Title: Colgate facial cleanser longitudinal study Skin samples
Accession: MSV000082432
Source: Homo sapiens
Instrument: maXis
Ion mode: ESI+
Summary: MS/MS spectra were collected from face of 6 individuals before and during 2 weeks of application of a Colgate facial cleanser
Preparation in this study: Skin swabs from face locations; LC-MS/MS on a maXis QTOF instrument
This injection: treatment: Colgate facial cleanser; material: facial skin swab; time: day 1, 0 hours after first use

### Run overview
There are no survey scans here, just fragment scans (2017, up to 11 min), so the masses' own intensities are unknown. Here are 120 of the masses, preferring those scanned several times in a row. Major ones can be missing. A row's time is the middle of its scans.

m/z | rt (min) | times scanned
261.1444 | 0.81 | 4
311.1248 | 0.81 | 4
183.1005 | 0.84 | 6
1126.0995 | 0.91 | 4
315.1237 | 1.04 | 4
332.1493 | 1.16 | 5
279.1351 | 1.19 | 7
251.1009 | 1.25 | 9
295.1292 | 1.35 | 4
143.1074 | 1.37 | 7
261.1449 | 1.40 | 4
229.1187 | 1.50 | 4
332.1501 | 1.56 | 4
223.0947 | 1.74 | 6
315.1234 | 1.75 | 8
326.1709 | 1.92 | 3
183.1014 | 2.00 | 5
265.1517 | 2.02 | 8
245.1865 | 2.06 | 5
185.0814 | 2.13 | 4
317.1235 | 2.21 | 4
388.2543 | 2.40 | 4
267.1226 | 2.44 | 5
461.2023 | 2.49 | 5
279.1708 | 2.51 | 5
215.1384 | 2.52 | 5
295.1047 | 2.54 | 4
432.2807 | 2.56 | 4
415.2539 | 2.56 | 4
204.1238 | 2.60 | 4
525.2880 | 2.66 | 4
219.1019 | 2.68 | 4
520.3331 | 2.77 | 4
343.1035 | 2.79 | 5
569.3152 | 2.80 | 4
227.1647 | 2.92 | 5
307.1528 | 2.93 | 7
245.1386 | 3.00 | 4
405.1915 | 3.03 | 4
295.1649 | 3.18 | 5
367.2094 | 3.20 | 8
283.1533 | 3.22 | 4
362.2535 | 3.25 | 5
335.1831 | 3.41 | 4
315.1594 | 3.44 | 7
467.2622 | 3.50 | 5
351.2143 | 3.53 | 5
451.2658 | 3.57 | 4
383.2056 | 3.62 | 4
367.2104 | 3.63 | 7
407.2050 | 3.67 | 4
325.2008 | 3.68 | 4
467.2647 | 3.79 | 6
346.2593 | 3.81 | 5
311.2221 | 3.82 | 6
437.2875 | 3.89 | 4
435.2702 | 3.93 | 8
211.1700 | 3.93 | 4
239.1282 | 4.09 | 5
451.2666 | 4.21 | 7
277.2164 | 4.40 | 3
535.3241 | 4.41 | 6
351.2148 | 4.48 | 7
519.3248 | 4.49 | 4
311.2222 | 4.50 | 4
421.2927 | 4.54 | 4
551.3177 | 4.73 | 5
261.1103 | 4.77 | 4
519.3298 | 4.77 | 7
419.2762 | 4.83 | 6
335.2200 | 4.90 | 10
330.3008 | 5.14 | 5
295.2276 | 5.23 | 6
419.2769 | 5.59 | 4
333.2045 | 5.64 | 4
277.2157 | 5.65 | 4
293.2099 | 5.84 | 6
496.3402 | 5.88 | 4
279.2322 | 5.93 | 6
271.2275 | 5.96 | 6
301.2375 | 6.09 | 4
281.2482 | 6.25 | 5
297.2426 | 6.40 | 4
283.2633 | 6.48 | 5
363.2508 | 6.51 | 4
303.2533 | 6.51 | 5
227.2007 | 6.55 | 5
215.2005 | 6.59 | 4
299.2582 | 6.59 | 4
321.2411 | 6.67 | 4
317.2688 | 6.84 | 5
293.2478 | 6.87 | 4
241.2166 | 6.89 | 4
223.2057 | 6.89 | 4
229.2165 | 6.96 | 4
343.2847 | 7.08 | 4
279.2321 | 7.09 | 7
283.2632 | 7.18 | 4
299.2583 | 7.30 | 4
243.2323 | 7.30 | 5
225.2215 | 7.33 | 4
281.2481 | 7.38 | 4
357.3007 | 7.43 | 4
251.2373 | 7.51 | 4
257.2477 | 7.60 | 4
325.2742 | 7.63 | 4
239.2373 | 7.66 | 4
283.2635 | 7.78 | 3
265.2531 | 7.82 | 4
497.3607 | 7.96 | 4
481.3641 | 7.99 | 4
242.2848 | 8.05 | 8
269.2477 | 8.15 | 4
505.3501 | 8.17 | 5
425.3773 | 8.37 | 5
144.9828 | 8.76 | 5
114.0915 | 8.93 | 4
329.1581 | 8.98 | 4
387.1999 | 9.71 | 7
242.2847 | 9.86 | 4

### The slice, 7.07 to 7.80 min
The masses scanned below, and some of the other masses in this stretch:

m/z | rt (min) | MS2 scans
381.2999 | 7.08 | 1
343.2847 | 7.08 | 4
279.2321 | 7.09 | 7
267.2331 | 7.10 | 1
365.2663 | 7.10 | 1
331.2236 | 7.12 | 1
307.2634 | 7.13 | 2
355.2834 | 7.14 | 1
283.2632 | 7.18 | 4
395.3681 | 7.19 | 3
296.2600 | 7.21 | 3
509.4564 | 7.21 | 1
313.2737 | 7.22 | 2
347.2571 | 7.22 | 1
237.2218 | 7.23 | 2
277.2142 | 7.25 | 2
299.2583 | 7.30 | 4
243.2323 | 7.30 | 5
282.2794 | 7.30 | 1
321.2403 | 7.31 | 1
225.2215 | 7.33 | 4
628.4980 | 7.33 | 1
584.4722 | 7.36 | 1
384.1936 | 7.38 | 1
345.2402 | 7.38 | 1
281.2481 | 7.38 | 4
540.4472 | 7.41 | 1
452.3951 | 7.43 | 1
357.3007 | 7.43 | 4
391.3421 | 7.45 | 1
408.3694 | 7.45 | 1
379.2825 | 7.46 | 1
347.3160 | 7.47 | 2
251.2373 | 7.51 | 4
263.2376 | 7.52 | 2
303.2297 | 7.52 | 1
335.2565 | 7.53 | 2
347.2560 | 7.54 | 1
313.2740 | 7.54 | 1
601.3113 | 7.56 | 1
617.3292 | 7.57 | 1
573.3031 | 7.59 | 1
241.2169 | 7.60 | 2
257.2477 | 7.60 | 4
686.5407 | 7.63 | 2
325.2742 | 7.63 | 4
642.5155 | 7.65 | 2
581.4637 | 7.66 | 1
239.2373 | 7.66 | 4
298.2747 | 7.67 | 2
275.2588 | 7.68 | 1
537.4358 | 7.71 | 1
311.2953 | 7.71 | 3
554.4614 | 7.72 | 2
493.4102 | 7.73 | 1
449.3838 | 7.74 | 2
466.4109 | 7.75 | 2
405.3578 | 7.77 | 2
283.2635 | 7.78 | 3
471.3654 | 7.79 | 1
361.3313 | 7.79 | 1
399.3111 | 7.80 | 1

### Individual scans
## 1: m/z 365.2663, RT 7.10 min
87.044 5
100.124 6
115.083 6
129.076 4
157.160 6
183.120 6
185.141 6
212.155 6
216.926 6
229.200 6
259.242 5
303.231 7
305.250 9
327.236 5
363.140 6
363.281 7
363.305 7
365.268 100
Tentative composition C22H37O4+. This scan alone may not settle the call.

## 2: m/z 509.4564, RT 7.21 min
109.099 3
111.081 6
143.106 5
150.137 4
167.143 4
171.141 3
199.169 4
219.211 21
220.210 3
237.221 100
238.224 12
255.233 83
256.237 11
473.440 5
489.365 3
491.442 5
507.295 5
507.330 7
Ion formula C32H61O4+; adduct and structure open.
Peaks:
  491.442 C32H59O3+
  255.233 C16H31O2+
  237.221 C16H29O+
  219.211 C16H27+
  199.169 C12H23O2+
  167.143 C11H19O+
  143.106 C8H15O2+
  111.081 C7H11O+

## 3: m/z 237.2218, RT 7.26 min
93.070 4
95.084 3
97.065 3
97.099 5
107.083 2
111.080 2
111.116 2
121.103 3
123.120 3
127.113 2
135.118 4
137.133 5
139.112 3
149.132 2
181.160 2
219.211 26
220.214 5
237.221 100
Ion formula C16H29O+; adduct and structure open. May be an in-source fragment.
Peaks:
  237.221 C16H29O+ precursor
  219.211 C16H27+
  149.132 C11H17+
  139.112 C9H15O+
  137.133 C10H17+
  135.118 C10H15+
  111.116 C8H15+
  111.080 C7H11O+
  97.065 C6H9O+
  95.084 C7H11+
  93.070 C7H9+

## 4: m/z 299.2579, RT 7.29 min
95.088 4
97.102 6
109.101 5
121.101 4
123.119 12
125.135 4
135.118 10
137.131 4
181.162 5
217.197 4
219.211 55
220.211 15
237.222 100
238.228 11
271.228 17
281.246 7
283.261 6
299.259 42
Ion formula C18H35O3+; adduct and structure open.
Peaks:
  299.259 C18H35O3+ precursor
  281.246 C18H33O2+
  271.228 C16H31O3+
  237.222 C16H29O+
  219.211 C16H27+
  135.118 C10H15+
  121.101 C9H13+
  109.101 C8H13+
  97.102 C7H13+

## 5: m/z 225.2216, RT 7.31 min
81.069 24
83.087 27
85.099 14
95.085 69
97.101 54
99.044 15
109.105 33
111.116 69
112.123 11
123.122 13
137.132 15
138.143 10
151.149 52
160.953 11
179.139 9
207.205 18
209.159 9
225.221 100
Ion formula C15H29O+; adduct and structure open.
Peaks:
  225.221 C15H29O+ precursor
  151.149 C11H19+
  137.132 C10H17+
  111.116 C8H15+
  97.101 C7H13+
  95.085 C7H11+
  81.069 C6H9+
Possible structures for C15H28O [M+H]+ (probability):
  5% 3S,7,11-Trimethyl-6E,10-dodecadien-1-ol, CC(C)=CCCC(C)=CCCC(C)CCO
  4% 2-[(3R,10S)-6,10-dimethylspiro[4.5]decan-3-yl]propan-2-ol, CC1CCCC(C)C12CCC(C(C)(C)O)C2
  3% 2,5-dimethyl-1-(3-methylcyclohexyl)cyclohexan-1-ol, CC1CCCC(C2(O)CC(C)CCC2C)C1
  88% none of these

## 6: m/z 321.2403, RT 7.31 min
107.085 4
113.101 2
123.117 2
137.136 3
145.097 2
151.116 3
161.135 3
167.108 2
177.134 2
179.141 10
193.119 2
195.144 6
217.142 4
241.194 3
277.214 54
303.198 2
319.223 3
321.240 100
Ion formula C18H34NaO3+; adduct and structure open. This ion alone may not settle the call.
Peaks:
  321.240 C18H34NaO3+ precursor
  193.119 C10H18NaO2+
  179.141 C10H20NaO+
  123.117 C9H15+
  107.085 C8H11+

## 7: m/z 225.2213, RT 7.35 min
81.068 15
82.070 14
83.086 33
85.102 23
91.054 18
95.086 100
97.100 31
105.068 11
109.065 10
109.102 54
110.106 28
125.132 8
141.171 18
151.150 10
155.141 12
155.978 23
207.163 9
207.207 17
Ion formula C15H29O+; adduct and structure open.
Peaks:
  125.132 C9H17+
  109.102 C8H13+
  97.100 C7H13+
  95.086 C7H11+
  85.102 C6H13+
  83.086 C6H11+
Possible structures for C15H30O2 [M+H-H2O]+ (probability):
  27% Pentadecanoic acid, CCCCCCCCCCCCCCC(=O)O
  8% 2-hydroxypentadecan-4-one, CCCCCCCCCCCC(=O)CC(C)O
  4% 1-hydroxypentadecan-4-one, CCCCCCCCCCCC(=O)CCCO
  61% none of these

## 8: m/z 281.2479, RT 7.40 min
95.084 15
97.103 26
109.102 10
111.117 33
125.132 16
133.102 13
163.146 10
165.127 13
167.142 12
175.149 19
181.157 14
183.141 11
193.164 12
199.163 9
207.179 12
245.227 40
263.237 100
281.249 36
Ion C18H33O2+, likely [M+H]+ of C18H32O2; structure open.
Peaks:
  281.249 C18H33O2+ precursor
  263.237 C18H31O+
  245.227 C18H29+
  181.157 C12H21O+
  167.142 C11H19O+
  165.127 C11H17O+
  133.102 C10H13+
  125.132 C9H17+
  111.117 C8H15+
  109.102 C8H13+

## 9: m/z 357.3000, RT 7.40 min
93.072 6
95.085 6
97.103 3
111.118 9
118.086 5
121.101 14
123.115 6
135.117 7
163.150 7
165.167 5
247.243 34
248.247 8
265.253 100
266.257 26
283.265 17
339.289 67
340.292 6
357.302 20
Level 3: C21H40O4 | [M+H]+ | MG 18:1 or isomer. The chain is known only by its carbons and double bonds.
Peaks:
  357.302 C21H41O4+ precursor
  339.289 C21H39O3+
  283.265 C18H35O2+
  265.253 C18H33O+
  247.243 C18H31+
  135.117 C10H15+
  123.115 C9H15+
  121.101 C9H13+
  111.118 C8H15+
  95.085 C7H11+

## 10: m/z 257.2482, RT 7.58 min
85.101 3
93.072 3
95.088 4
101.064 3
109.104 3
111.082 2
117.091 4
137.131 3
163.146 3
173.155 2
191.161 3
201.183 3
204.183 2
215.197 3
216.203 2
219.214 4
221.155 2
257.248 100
Tentative composition C16H33O2+.

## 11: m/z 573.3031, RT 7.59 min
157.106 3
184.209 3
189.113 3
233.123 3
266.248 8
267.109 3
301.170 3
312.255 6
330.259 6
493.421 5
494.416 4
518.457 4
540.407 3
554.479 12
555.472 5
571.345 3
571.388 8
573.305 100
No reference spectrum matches. No formula scored well.

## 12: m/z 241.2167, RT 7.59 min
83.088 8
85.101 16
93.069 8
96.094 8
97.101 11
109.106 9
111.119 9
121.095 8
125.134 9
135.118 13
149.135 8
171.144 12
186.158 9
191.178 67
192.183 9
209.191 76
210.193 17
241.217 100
Ion C15H29O2+, likely [M+H]+ of C15H28O2; structure open. This scan alone may not settle the call.
Peaks:
  241.217 C15H29O2+ precursor
  209.191 C14H25O+
  191.178 C14H23+
  97.101 C7H13+
  93.069 C7H9+
  85.101 C6H13+

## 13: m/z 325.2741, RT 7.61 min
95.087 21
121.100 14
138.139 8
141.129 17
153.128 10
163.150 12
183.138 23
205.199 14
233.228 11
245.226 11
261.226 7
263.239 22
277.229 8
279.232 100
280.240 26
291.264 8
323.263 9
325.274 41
Tentative composition C20H37O3+.
Peaks:
  325.274 C20H37O3+ precursor
  279.232 C18H31O2+
  245.226 C18H29+
  183.138 C11H19O2+
  153.128 C10H17O+
  121.100 C9H13+

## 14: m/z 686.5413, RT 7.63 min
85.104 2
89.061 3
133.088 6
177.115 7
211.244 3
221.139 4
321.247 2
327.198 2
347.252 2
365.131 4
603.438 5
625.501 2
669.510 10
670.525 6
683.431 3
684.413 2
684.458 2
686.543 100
Tentative composition C35H76NO11+.

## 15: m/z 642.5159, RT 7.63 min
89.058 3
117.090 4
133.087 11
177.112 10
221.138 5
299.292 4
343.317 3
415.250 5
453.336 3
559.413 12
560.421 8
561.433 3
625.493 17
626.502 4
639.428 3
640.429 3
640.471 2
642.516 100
Ion formula C33H72NO10+; adduct and structure open. This scan alone may not settle the call.
Peaks:
  642.516 C33H72NO10+ precursor
  625.493 C33H69O10+
  561.433 C31H61O8+
  415.250 C18H39O10+
  299.292 C19H39O2+
  221.138 C10H21O5+
  177.112 C8H17O4+
  117.090 C6H13O2+
  89.058 C4H9O2+

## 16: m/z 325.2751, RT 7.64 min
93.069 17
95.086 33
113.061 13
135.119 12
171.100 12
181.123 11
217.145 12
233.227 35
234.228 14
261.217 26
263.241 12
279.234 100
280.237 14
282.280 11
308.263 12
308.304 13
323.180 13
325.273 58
Ion formula C20H37O3+; adduct and structure open. This scan alone may not settle the call.

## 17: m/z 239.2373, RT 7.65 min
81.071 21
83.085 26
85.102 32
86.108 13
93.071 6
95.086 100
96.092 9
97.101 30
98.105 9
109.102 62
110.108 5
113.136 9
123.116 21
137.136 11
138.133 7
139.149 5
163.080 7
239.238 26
Ion formula C16H31O+; adduct and structure open.
Peaks:
  239.238 C16H31O+ precursor
  123.116 C9H15+
  97.101 C7H13+
  95.086 C7H11+
  85.102 C6H13+
  83.085 C6H11+

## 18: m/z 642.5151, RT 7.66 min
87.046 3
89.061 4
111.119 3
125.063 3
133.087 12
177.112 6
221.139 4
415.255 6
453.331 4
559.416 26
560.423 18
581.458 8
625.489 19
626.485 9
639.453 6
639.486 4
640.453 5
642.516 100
Ion formula C33H72NO10+; adduct and structure open.
Peaks:
  642.516 C33H72NO10+ precursor
  626.485 C32H68NO10+
  625.489 C33H69O10+
  581.458 C31H65O9+
  415.255 C18H39O10+
  221.139 C10H21O5+
  177.112 C8H17O4+
  133.087 C6H13O3+

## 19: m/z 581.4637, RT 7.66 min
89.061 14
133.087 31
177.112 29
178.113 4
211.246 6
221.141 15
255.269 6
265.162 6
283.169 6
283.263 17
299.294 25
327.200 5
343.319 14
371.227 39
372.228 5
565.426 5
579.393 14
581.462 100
Ion C31H65O9+, likely [M+H]+ of C31H64O9; structure open.
Peaks:
  581.462 C31H65O9+ precursor
  565.426 C30H61O9+
  371.227 C16H35O9+
  343.319 C21H43O3+
  327.200 C14H31O8+
  299.294 C19H39O2+
  283.263 C18H35O2+
  265.162 C12H25O6+
  255.269 C17H35O+
Possible structures for C31H64O9 [M+H]+ (probability):
  28% CCCCCCCCCCCCCCCOCCOCCOCCOCCOCCOCCOCCOCCO
  72% none of these

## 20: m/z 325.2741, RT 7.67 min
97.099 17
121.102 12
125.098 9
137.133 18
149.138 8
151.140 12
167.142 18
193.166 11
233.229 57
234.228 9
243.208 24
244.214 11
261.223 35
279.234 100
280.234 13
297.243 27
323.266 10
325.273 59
Tentative composition C20H37O3+.

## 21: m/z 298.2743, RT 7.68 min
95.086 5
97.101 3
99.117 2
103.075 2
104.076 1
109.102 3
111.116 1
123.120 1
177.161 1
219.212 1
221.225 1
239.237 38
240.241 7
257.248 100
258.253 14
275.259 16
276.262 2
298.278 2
Ion formula C18H36NO2+; adduct and structure open.
Peaks:
  257.248 C16H33O2+
  239.237 C16H31O+
  95.086 C7H11+

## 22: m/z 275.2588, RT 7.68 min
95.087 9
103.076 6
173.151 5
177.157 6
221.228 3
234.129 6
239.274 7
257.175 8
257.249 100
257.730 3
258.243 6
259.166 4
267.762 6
Tentative composition C16H35O3+. This scan alone may not settle the call.
Peaks:
  257.249 C16H33O2+
  103.076 C5H11O2+
  95.087 C7H11+

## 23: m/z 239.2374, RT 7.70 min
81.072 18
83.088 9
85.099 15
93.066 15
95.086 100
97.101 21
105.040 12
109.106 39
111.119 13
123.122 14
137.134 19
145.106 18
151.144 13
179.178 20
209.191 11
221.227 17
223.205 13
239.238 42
Tentative composition C16H31O+.

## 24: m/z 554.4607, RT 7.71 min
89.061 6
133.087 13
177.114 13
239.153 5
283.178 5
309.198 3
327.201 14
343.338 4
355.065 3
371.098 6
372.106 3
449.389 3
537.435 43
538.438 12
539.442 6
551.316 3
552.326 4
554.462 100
Ion formula C29H64NO8+; adduct and structure open.
Peaks:
  554.462 C29H64NO8+ precursor
  537.435 C29H61O8+
  327.201 C14H31O8+

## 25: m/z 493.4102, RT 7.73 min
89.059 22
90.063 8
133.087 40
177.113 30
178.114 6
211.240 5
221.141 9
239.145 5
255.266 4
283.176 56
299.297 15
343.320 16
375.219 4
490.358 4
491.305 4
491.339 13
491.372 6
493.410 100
Ion C27H57O7+, likely [M+H]+ of C27H56O7; structure open.
Peaks:
  493.410 C27H57O7+ precursor
  343.320 C21H43O3+
  283.176 C12H27O7+
  255.266 C17H35O+
  211.240 C15H31+
Possible structures for C27H56O7 [M+H]+ (probability):
  45% CCCCCCCCCCCCCCCOCCOCCOCCOCCOCCOCCO
  4% CC(C)CCCC(C)CCCC(C)CCOCCOCCOCCOCCOCCOCCO
  51% none of these

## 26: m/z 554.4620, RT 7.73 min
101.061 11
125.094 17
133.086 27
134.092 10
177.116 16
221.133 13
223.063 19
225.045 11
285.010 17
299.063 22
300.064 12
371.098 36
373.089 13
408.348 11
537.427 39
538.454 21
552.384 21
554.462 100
Ion formula C29H64NO8+; adduct and structure open. This scan alone may not settle the call.

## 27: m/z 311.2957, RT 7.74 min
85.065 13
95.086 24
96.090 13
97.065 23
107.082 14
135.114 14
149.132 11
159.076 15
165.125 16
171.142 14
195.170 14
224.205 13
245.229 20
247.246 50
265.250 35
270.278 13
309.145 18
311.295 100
Ion formula C20H39O2+; adduct and structure open. This scan alone may not settle the call.

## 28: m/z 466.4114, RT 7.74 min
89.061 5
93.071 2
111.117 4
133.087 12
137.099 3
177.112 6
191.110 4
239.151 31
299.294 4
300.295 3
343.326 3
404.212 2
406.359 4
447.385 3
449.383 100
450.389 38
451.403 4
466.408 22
Tentatively CCCCCCCCCCCCCCCOCCOCCOCCOCCOCCO or a related isomer (C25H52O6, [M+NH4]+).
Peaks:
  466.408 C25H56NO6+ precursor
  449.383 C25H53O6+

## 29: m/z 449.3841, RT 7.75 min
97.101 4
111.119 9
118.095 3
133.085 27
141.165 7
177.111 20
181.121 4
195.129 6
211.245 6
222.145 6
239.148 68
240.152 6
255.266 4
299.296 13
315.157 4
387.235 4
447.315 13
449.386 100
Elutes with scan 28, and together they fit one molecule, C25H52O6, as [M+NH4]+ there and [M+H]+ here. Tentatively CCCCCCCCCCCCCCCOCCOCCOCCOCCOCCO or a related isomer (C25H52O6, [M+H]+).
Peaks:
  449.386 C25H53O6+ precursor
  299.296 C19H39O2+
  255.266 C17H35O+
  239.148 C10H23O6+
  181.121 C11H17O2+
  97.101 C7H13+

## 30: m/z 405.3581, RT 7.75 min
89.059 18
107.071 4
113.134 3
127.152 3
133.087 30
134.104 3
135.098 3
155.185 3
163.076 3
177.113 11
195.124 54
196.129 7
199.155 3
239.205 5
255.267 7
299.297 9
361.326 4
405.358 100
Ion C23H49O5+, likely [M+H]+ of C23H48O5; structure open. This scan alone may not settle the call.
Peaks:
  405.358 C23H49O5+ precursor
  255.267 C17H35O+
  195.124 C8H19O5+

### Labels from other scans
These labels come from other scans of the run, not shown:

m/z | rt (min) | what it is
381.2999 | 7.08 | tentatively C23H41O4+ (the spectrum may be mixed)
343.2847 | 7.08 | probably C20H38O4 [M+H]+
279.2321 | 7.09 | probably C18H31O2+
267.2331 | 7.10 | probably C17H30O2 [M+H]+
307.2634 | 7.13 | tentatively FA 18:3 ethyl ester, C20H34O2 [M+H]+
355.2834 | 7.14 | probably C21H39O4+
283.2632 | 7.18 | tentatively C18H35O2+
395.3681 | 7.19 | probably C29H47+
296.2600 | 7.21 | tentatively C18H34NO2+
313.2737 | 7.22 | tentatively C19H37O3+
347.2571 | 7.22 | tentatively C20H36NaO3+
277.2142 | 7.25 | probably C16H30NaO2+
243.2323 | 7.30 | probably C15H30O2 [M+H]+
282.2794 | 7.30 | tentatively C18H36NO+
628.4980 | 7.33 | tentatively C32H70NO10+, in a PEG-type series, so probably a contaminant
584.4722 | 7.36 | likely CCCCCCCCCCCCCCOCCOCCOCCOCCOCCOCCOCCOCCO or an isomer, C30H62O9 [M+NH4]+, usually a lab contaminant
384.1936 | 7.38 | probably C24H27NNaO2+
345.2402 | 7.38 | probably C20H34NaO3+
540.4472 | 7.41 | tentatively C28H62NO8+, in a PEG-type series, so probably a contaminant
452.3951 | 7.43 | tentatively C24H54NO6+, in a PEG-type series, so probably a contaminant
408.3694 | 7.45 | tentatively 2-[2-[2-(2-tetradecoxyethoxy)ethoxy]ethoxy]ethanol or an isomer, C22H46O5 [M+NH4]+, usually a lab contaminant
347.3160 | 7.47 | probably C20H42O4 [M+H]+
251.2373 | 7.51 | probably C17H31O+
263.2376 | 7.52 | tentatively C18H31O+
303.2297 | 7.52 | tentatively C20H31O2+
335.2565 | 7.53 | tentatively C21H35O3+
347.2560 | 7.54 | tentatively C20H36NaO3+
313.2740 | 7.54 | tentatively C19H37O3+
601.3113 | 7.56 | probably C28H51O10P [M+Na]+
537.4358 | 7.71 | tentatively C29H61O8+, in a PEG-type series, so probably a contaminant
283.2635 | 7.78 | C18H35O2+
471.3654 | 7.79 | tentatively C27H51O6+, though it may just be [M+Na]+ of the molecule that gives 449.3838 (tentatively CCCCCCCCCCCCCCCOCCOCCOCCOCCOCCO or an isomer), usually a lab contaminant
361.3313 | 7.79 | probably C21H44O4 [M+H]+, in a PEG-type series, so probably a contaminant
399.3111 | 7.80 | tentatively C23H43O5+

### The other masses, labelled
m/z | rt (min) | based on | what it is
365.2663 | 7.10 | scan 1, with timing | tentatively C22H37O4+, though it may just be [M+Na]+ of the molecule that gives 343.2847 (C20H38O4)
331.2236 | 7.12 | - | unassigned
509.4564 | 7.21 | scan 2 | C32H61O4+
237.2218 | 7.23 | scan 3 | C16H29O+
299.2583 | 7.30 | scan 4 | C18H35O3+
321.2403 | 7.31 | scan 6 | probably C18H34NaO3+
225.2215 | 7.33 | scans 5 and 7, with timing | probably [M+H-H2O]+ of the molecule that gives 243.2323 (C15H30O2)
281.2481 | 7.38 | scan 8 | probably C18H32O2 [M+H]+
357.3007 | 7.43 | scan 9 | tentatively MG 18:1 or an isomer, C21H40O4 [M+H]+
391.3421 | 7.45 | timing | probably [M+H]+ of the molecule that gives 408.3694 (C22H46O5), usually a lab contaminant
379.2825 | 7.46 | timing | probably [M+Na]+ of the molecule that gives 357.3007 (tentatively MG 18:1 or an isomer)
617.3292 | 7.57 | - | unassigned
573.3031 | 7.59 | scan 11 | unassigned
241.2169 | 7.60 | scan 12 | probably C15H28O2 [M+H]+
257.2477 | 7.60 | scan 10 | tentatively C16H33O2+
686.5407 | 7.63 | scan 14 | tentatively C35H76NO11+
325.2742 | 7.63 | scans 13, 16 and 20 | tentatively C20H37O3+
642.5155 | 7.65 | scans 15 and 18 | probably C33H72NO10+
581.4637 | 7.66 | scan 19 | probably C31H64O9 [M+H]+, in a PEG-type series, so probably a contaminant
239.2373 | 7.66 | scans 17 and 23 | C16H31O+
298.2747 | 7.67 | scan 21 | C18H36NO2+
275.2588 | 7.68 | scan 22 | tentatively C16H35O3+
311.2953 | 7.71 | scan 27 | probably C20H39O2+
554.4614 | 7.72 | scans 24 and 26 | C29H64NO8+
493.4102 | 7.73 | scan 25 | probably C27H56O7 [M+H]+, in a PEG-type series, so probably a contaminant
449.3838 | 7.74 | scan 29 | tentatively CCCCCCCCCCCCCCCOCCOCCOCCOCCOCCO or an isomer, C25H52O6 [M+H]+, usually a lab contaminant
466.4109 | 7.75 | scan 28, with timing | probably [M+NH4]+ of the molecule that gives 449.3838 (tentatively CCCCCCCCCCCCCCCOCCOCCOCCOCCOCCO or an isomer), usually a lab contaminant
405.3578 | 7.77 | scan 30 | probably C23H48O5 [M+H]+, in a PEG-type series, so probably a contaminant

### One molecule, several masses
- At 7.30 min, 2 masses probably come from one molecule, C15H30O2: 243.2323 [M+H]+ and 225.2215 [M+H-H2O]+.
- At 7.43 min, 2 masses probably come from one molecule, tentatively MG 18:1 or an isomer (C21H40O4): 357.3007 [M+H]+ and 379.2825 [M+Na]+.
- At 7.45 min, 2 masses probably come from one molecule, tentatively 2-[2-[2-(2-tetradecoxyethoxy)ethoxy]ethoxy]ethanol or an isomer (C22H46O5), usually a lab contaminant: 408.3694 [M+NH4]+ and 391.3421 [M+H]+.
- At 7.74 min, 2 masses probably come from one molecule, tentatively CCCCCCCCCCCCCCCOCCOCCOCCOCCOCCO or an isomer (C25H52O6), usually a lab contaminant: 449.3838 [M+H]+ and 466.4109 [M+NH4]+.